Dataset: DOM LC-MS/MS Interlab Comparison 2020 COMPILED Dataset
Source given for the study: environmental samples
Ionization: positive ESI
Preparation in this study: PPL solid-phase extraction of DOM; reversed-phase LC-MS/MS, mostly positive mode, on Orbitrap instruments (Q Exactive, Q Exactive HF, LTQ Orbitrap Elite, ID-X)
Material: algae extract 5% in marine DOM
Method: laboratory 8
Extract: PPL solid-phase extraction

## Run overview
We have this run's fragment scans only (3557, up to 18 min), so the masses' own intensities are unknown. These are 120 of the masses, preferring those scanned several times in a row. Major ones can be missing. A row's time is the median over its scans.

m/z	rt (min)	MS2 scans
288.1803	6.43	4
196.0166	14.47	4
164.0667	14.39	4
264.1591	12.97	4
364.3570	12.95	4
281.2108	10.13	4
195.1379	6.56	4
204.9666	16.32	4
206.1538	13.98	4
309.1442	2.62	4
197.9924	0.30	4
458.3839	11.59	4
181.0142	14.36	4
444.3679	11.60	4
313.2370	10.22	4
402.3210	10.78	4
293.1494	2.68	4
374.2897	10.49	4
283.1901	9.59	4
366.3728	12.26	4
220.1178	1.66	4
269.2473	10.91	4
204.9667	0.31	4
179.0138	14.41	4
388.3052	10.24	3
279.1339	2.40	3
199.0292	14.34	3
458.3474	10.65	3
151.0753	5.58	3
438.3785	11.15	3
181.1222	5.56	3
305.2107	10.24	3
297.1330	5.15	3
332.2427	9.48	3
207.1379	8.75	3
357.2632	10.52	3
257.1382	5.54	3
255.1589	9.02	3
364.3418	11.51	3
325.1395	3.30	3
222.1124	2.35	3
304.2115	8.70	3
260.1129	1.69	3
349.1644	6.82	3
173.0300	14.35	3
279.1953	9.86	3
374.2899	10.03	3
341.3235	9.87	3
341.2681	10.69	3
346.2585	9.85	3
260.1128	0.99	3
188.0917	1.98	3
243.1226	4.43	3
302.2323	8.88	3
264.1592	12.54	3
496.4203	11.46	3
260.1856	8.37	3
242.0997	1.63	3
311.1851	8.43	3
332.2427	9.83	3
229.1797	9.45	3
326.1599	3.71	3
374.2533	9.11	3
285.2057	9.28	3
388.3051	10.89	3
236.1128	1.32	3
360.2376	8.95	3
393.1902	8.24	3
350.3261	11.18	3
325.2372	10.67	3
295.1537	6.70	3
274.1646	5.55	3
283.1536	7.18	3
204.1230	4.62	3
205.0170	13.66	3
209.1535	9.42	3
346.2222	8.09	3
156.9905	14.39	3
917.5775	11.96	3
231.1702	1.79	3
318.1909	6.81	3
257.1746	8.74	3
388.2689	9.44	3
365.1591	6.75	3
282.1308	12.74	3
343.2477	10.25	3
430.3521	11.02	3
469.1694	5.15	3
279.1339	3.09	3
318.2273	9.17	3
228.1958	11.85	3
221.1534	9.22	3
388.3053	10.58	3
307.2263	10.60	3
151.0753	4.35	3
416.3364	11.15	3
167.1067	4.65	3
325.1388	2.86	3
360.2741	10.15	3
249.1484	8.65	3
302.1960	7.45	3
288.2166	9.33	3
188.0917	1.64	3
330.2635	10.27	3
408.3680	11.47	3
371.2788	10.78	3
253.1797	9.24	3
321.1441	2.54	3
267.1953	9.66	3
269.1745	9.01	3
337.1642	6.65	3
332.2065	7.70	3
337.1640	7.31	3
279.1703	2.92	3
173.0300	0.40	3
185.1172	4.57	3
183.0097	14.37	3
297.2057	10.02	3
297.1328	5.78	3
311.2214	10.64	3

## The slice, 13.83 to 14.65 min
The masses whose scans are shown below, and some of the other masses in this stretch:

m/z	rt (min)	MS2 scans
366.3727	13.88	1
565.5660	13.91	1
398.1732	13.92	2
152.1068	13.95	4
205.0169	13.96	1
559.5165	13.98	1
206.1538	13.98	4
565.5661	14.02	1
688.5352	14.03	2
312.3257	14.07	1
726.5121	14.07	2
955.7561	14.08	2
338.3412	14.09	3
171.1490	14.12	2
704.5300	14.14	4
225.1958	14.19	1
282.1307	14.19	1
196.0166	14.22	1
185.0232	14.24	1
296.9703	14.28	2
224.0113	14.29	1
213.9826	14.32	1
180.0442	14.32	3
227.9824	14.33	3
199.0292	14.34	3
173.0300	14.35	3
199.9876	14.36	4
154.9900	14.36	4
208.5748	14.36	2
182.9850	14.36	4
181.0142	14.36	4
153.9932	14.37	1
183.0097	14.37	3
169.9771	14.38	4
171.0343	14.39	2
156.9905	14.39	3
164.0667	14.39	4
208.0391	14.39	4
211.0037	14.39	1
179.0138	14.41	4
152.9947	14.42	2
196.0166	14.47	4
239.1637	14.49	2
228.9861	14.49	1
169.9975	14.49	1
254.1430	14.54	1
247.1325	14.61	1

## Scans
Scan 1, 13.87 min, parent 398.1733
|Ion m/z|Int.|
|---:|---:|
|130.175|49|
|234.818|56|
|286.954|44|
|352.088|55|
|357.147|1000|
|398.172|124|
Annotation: Formula candidates: C24H25NNaO3+ 0.15.

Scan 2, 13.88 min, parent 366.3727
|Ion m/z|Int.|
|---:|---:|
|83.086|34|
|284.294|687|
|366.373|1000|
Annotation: Composition C24H48NO+; not identified further.

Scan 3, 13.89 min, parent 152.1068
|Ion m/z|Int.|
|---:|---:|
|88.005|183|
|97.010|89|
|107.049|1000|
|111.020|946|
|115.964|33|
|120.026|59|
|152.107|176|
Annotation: Tentative composition C9H14NO+.

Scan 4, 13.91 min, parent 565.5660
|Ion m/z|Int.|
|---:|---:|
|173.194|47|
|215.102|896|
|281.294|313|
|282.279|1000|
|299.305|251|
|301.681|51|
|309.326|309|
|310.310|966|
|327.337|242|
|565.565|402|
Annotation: Tentatively N-[2-(hexadecanoylamino)ethyl]octadecanamide, CCCCCCCCCCCCCCCCCC(=O)NCCNC(=O)CCCCCCCCCCCCCCC or a related isomer (C36H72N2O2, [M+H]+).
Annotated peaks: m/z 282.279 C18H36NO+; m/z 309.326 C20H41N2+; m/z 310.310 C20H40NO+; m/z 327.337 C20H43N2O+; m/z 565.565 C36H73N2O2+ precursor

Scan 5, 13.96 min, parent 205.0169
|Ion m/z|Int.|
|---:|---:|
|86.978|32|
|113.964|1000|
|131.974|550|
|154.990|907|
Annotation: Reads as iron adduct ion (FeC7H9N4+).

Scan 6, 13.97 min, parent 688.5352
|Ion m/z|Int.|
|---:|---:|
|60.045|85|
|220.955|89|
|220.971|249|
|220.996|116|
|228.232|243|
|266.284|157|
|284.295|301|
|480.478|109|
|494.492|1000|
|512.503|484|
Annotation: Composition C38H74NO9+; not identified further.

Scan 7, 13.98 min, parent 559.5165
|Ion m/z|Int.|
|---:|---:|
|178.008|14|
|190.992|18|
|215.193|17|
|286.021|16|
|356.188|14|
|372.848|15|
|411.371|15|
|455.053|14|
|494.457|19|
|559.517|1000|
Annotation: Composition C34H68N2NaO2+; not identified further. Another ion of the same compound would help confirm this.

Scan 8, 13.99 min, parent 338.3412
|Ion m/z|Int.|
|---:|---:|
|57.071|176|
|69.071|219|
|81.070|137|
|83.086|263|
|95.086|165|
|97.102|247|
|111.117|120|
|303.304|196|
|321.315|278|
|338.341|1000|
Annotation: C22H44NO+; most likely C22H43NO as [M+H]+. No structure assigned. Likely class: Fatty Acyls.
Annotated peaks: m/z 57.071 C4H9+; m/z 69.071 C5H9+; m/z 81.070 C6H9+; m/z 83.086 C6H11+; m/z 95.086 C7H11+; m/z 97.102 C7H13+; m/z 111.117 C8H15+; m/z 303.304 C22H39+ (H2O + NH3 lost); m/z 321.315 C22H41O+ (NH3 lost); m/z 338.341 C22H44NO+ precursor

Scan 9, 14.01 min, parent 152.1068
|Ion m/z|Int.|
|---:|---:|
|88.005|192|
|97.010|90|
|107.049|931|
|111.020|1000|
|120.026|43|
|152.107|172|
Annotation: Tentative composition C9H14NO+. Some main peaks are unassigned, so the spectrum may be mixed.

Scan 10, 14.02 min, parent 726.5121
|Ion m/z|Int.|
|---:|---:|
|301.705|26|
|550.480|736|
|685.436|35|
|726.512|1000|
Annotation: Composition C38H73NNaO10+; not identified further. Another ion of the same compound would help confirm this.

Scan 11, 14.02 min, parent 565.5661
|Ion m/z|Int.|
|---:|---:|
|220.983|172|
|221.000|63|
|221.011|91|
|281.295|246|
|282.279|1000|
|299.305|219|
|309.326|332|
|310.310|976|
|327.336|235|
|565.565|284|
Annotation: Likely N-[2-(hexadecanoylamino)ethyl]octadecanamide, CCCCCCCCCCCCCCCCCC(=O)NCCNC(=O)CCCCCCCCCCCCCCC or a close isomer (C36H72N2O2, [M+H]+).
Annotated peaks: m/z 281.295 C18H37N2+; m/z 282.279 C18H36NO+; m/z 309.326 C20H41N2+; m/z 310.310 C20H40NO+; m/z 565.565 C36H73N2O2+ precursor

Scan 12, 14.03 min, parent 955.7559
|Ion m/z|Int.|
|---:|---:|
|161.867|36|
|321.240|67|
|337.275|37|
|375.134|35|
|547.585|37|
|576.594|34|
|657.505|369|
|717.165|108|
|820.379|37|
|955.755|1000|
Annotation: Tentative composition C57H104NaO9+.

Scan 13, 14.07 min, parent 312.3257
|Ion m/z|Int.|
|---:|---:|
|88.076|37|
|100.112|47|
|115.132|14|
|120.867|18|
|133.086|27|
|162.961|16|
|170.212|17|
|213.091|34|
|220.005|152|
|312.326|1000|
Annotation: Tentative composition C20H42NO+. This scan alone may not settle the call.

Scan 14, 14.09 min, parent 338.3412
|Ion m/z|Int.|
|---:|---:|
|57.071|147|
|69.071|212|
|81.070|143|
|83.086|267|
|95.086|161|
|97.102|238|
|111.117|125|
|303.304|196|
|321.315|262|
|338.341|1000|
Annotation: C22H44NO+; most likely C22H43NO as [M+H]+. No structure assigned. Likely class: Fatty Acyls.
Annotated peaks: m/z 57.071 C4H9+; m/z 69.071 C5H9+; m/z 81.070 C6H9+; m/z 83.086 C6H11+; m/z 95.086 C7H11+; m/z 97.102 C7H13+; m/z 111.117 C8H15+; m/z 303.304 C22H39+ (H2O + NH3 lost); m/z 321.315 C22H41O+ (NH3 lost); m/z 338.341 C22H44NO+ precursor

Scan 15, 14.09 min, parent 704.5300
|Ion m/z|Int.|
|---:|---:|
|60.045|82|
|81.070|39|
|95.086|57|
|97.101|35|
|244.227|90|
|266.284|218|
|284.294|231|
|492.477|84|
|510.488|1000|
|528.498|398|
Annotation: Tentatively Alpha-Galactouronosylceramide II, CCCCCCCCCCCCCCCC(O)C(COC1OC(C(=O)O)C(O)C(O)C1O)NC(=O)C(O)CCCCCCCCCCCC or a related isomer (C38H73NO10, [M+H]+). Likely class: Sphingolipids.
Annotated peaks: m/z 60.045 C2H6NO+; m/z 95.086 C7H11+; m/z 244.227 C14H30NO2+; m/z 266.284 C18H36N+; m/z 284.294 C18H38NO+; m/z 492.477 C32H62NO2+; m/z 510.488 C32H64NO3+; m/z 528.498 C32H66NO4+

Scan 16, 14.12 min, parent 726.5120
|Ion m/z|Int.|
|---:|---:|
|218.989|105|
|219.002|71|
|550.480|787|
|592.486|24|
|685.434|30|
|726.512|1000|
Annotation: Tentatively Alpha-Galactouronosylceramide II, CCCCCCCCCCCCCCCC(O)C(COC1OC(C(=O)O)C(O)C(O)C1O)NC(=O)C(O)CCCCCCCCCCCC or a related isomer (C38H73NO10, [M+Na]+). Likely class: Sphingolipids. Another ion of the same compound would help confirm this.
Annotated peaks: m/z 550.480 C32H65NNaO4+; m/z 726.512 C38H73NNaO10+ precursor

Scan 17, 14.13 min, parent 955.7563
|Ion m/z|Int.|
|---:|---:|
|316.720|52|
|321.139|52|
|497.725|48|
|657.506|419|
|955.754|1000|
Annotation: Tentative composition C57H104NaO9+.
Annotated peaks: m/z 657.506 C39H70NaO6+; m/z 955.754 C57H104NaO9+ precursor

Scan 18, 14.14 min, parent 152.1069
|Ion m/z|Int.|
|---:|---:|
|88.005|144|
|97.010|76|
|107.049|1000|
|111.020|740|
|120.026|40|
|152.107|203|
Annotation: Tentative composition C9H14NO+.
Annotated peaks: m/z 107.049 C7H7O+ (C2H7N lost); m/z 152.107 C9H14NO+ precursor

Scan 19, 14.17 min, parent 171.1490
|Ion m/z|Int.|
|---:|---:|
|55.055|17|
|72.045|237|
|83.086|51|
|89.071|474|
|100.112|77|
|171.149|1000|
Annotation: C9H19N2O+; most likely C9H18N2O as [M+H]+. No structure assigned.
Possible structures for C9H18N2O [M+H]+ (probability): 3-Cyclohexyl-1,1-dimethylurea, CN(C)C(=O)NC1CCCCC1 (28%); something else (72%)
Annotated peaks: m/z 72.045 C3H6NO+ (C6H13N lost); m/z 83.086 C6H11+ (C3H8N2O lost); m/z 89.071 C3H9N2O+ (C6H10 lost); m/z 100.112 C6H14N+ (C3H5NO lost); m/z 171.149 C9H19N2O+ precursor

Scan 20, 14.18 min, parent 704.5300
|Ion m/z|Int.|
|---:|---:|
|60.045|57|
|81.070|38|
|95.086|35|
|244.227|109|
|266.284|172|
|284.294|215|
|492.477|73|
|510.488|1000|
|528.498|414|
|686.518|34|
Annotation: Tentatively Alpha-Galactouronosylceramide II, CCCCCCCCCCCCCCCC(O)C(COC1OC(C(=O)O)C(O)C(O)C1O)NC(=O)C(O)CCCCCCCCCCCC or a related isomer (C38H73NO10, [M+H]+). Likely class: Sphingolipids.
Annotated peaks: m/z 60.045 C2H6NO+; m/z 244.227 C14H30NO2+; m/z 266.284 C18H36N+; m/z 284.294 C18H38NO+; m/z 510.488 C32H64NO3+; m/z 528.498 C32H66NO4+

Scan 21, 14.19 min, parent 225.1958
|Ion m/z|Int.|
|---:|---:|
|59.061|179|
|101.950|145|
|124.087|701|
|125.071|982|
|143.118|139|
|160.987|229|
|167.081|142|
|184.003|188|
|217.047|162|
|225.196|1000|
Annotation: Tentative composition C13H25N2O+. This spectrum alone may not be enough to confirm it.

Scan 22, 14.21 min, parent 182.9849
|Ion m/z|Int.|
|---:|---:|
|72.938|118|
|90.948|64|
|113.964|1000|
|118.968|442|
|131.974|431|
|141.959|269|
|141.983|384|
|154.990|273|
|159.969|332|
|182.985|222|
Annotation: Reads as iron adduct ion (FeC5H7N2O2+).

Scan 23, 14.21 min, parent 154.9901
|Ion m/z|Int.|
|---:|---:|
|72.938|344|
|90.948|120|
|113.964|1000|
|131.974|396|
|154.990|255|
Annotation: Likely inorganic or metal-containing ion.

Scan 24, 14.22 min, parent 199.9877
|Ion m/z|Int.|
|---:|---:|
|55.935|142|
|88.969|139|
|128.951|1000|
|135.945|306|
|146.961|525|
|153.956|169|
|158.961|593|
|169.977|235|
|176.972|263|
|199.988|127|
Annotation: Likely inorganic or metal-containing ion.

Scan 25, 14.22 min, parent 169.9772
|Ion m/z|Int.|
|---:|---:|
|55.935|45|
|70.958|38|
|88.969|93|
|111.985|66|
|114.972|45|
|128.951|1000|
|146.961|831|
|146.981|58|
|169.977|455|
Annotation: Likely inorganic or metal-containing ion.

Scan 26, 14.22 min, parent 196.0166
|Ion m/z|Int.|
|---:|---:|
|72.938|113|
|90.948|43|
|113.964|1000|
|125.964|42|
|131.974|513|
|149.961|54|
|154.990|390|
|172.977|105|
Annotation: Likely inorganic or metal-containing ion.

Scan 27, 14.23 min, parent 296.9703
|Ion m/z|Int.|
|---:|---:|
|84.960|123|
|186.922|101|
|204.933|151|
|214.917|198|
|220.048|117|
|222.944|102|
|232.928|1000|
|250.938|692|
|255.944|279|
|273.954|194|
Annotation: Likely inorganic or metal-containing ion.

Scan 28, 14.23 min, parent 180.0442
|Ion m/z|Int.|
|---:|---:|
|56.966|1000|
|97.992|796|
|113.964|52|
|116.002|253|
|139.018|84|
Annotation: Reads as calcium adduct ion (CaC6H10N3O+).

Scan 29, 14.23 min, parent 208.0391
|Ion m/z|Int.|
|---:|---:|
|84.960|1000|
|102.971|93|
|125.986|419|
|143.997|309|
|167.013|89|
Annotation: Reads as calcium adduct ion (CaC7H10N3O2+).

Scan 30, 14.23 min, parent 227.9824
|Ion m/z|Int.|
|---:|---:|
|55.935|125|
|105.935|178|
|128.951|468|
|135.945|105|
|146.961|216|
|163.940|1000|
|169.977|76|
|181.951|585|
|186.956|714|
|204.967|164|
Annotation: Likely inorganic or metal-containing ion.

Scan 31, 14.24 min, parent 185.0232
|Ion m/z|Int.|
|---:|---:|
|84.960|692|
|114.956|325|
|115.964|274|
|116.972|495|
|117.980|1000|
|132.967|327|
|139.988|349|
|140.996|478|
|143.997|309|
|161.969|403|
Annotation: Likely inorganic or metal-containing ion.

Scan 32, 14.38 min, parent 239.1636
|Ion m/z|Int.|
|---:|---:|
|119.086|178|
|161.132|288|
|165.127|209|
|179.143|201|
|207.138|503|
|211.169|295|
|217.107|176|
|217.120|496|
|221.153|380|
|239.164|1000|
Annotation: Composition C14H23O3+; not identified further.
Annotated peaks: m/z 119.086 C9H11+; m/z 161.132 C12H17+ (C2H6O3 lost); m/z 165.127 C11H17O+ (C3H6O2 lost); m/z 179.143 C12H19O+ (C2H4O2 lost); m/z 207.138 C13H19O2+ (CH4O lost); m/z 211.169 C13H23O2+ (CO lost); m/z 221.153 C14H21O2+ (H2O lost); m/z 239.164 C14H23O3+ precursor

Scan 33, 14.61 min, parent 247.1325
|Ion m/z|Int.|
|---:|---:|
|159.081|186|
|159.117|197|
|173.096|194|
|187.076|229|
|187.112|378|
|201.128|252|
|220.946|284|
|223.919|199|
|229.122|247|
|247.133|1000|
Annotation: Composition C15H19O3+; not identified further.
Annotated peaks: m/z 159.081 C11H11O+ (C4H8O2 lost); m/z 159.117 C12H15+ (C3H4O3 lost); m/z 173.096 C12H13O+ (C3H6O2 lost); m/z 187.076 C12H11O2+ (C3H8O lost); m/z 187.112 C13H15O+ (C2H4O2 lost); m/z 201.128 C14H17O+ (CH2O2 lost); m/z 229.122 C15H17O2+ (H2O lost); m/z 247.133 C15H19O3+ precursor

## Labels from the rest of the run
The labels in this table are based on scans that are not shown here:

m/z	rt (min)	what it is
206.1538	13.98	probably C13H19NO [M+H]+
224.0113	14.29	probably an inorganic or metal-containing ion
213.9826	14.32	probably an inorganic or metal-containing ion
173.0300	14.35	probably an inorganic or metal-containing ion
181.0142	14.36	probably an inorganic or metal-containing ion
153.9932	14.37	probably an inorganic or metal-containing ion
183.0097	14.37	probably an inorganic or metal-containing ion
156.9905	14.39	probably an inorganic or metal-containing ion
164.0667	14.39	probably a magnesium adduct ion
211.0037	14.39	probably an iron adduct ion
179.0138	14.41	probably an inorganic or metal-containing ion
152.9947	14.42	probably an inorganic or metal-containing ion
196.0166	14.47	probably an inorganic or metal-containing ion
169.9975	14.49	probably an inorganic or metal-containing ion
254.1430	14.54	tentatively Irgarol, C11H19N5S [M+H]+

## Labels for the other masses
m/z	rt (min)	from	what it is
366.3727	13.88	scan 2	probably C24H48NO+
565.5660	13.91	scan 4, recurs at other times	tentatively N-[2-(hexadecanoylamino)ethyl]octadecanamide or an isomer, C36H72N2O2 [M+H]+, usually a lab contaminant (perhaps background, or a peak's tail)
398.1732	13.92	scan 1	no label
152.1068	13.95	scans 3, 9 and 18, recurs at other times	tentatively C9H14NO+ (perhaps background, or a peak's tail)
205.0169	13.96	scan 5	probably an iron adduct ion
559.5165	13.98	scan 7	probably C34H68N2NaO2+
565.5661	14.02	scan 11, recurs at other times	likely N-[2-(hexadecanoylamino)ethyl]octadecanamide or an isomer, C36H72N2O2 [M+H]+, usually a lab contaminant (perhaps background, or a peak's tail)
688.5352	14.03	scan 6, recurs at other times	probably C38H74NO9+ (perhaps background, or a peak's tail)
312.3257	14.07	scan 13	tentatively C20H42NO+
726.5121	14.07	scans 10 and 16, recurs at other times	tentatively Alpha-Galactouronosylceramide II or an isomer, C38H73NO10 [M+Na]+ (perhaps background, or a peak's tail)
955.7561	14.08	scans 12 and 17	tentatively C57H104NaO9+
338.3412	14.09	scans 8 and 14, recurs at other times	probably C22H43NO [M+H]+ (perhaps background, or a peak's tail)
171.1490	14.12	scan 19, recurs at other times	probably C9H18N2O [M+H]+ (perhaps background, or a peak's tail)
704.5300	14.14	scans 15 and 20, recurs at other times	tentatively Alpha-Galactouronosylceramide II or an isomer, C38H73NO10 [M+H]+ (perhaps background, or a peak's tail)
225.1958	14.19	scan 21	tentatively C13H25N2O+
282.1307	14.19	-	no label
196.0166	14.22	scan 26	probably an inorganic or metal-containing ion
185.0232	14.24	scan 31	probably an inorganic or metal-containing ion
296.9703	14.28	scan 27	probably an inorganic or metal-containing ion
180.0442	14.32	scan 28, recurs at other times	probably a calcium adduct ion (perhaps background, or a peak's tail)
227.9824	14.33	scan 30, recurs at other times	probably an inorganic or metal-containing ion (perhaps background, or a peak's tail)
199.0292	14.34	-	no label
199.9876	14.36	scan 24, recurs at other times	probably an inorganic or metal-containing ion (perhaps background, or a peak's tail)
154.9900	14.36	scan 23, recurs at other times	probably an inorganic or metal-containing ion (perhaps background, or a peak's tail)
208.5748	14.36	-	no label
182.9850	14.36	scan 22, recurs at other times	probably an iron adduct ion (perhaps background, or a peak's tail)
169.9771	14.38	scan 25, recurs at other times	probably an inorganic or metal-containing ion (perhaps background, or a peak's tail)
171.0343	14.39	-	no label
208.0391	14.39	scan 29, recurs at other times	probably a calcium adduct ion (perhaps background, or a peak's tail)
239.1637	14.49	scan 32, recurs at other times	C14H23O3+ (perhaps background, or a peak's tail)
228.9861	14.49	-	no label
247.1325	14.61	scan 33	C15H19O3+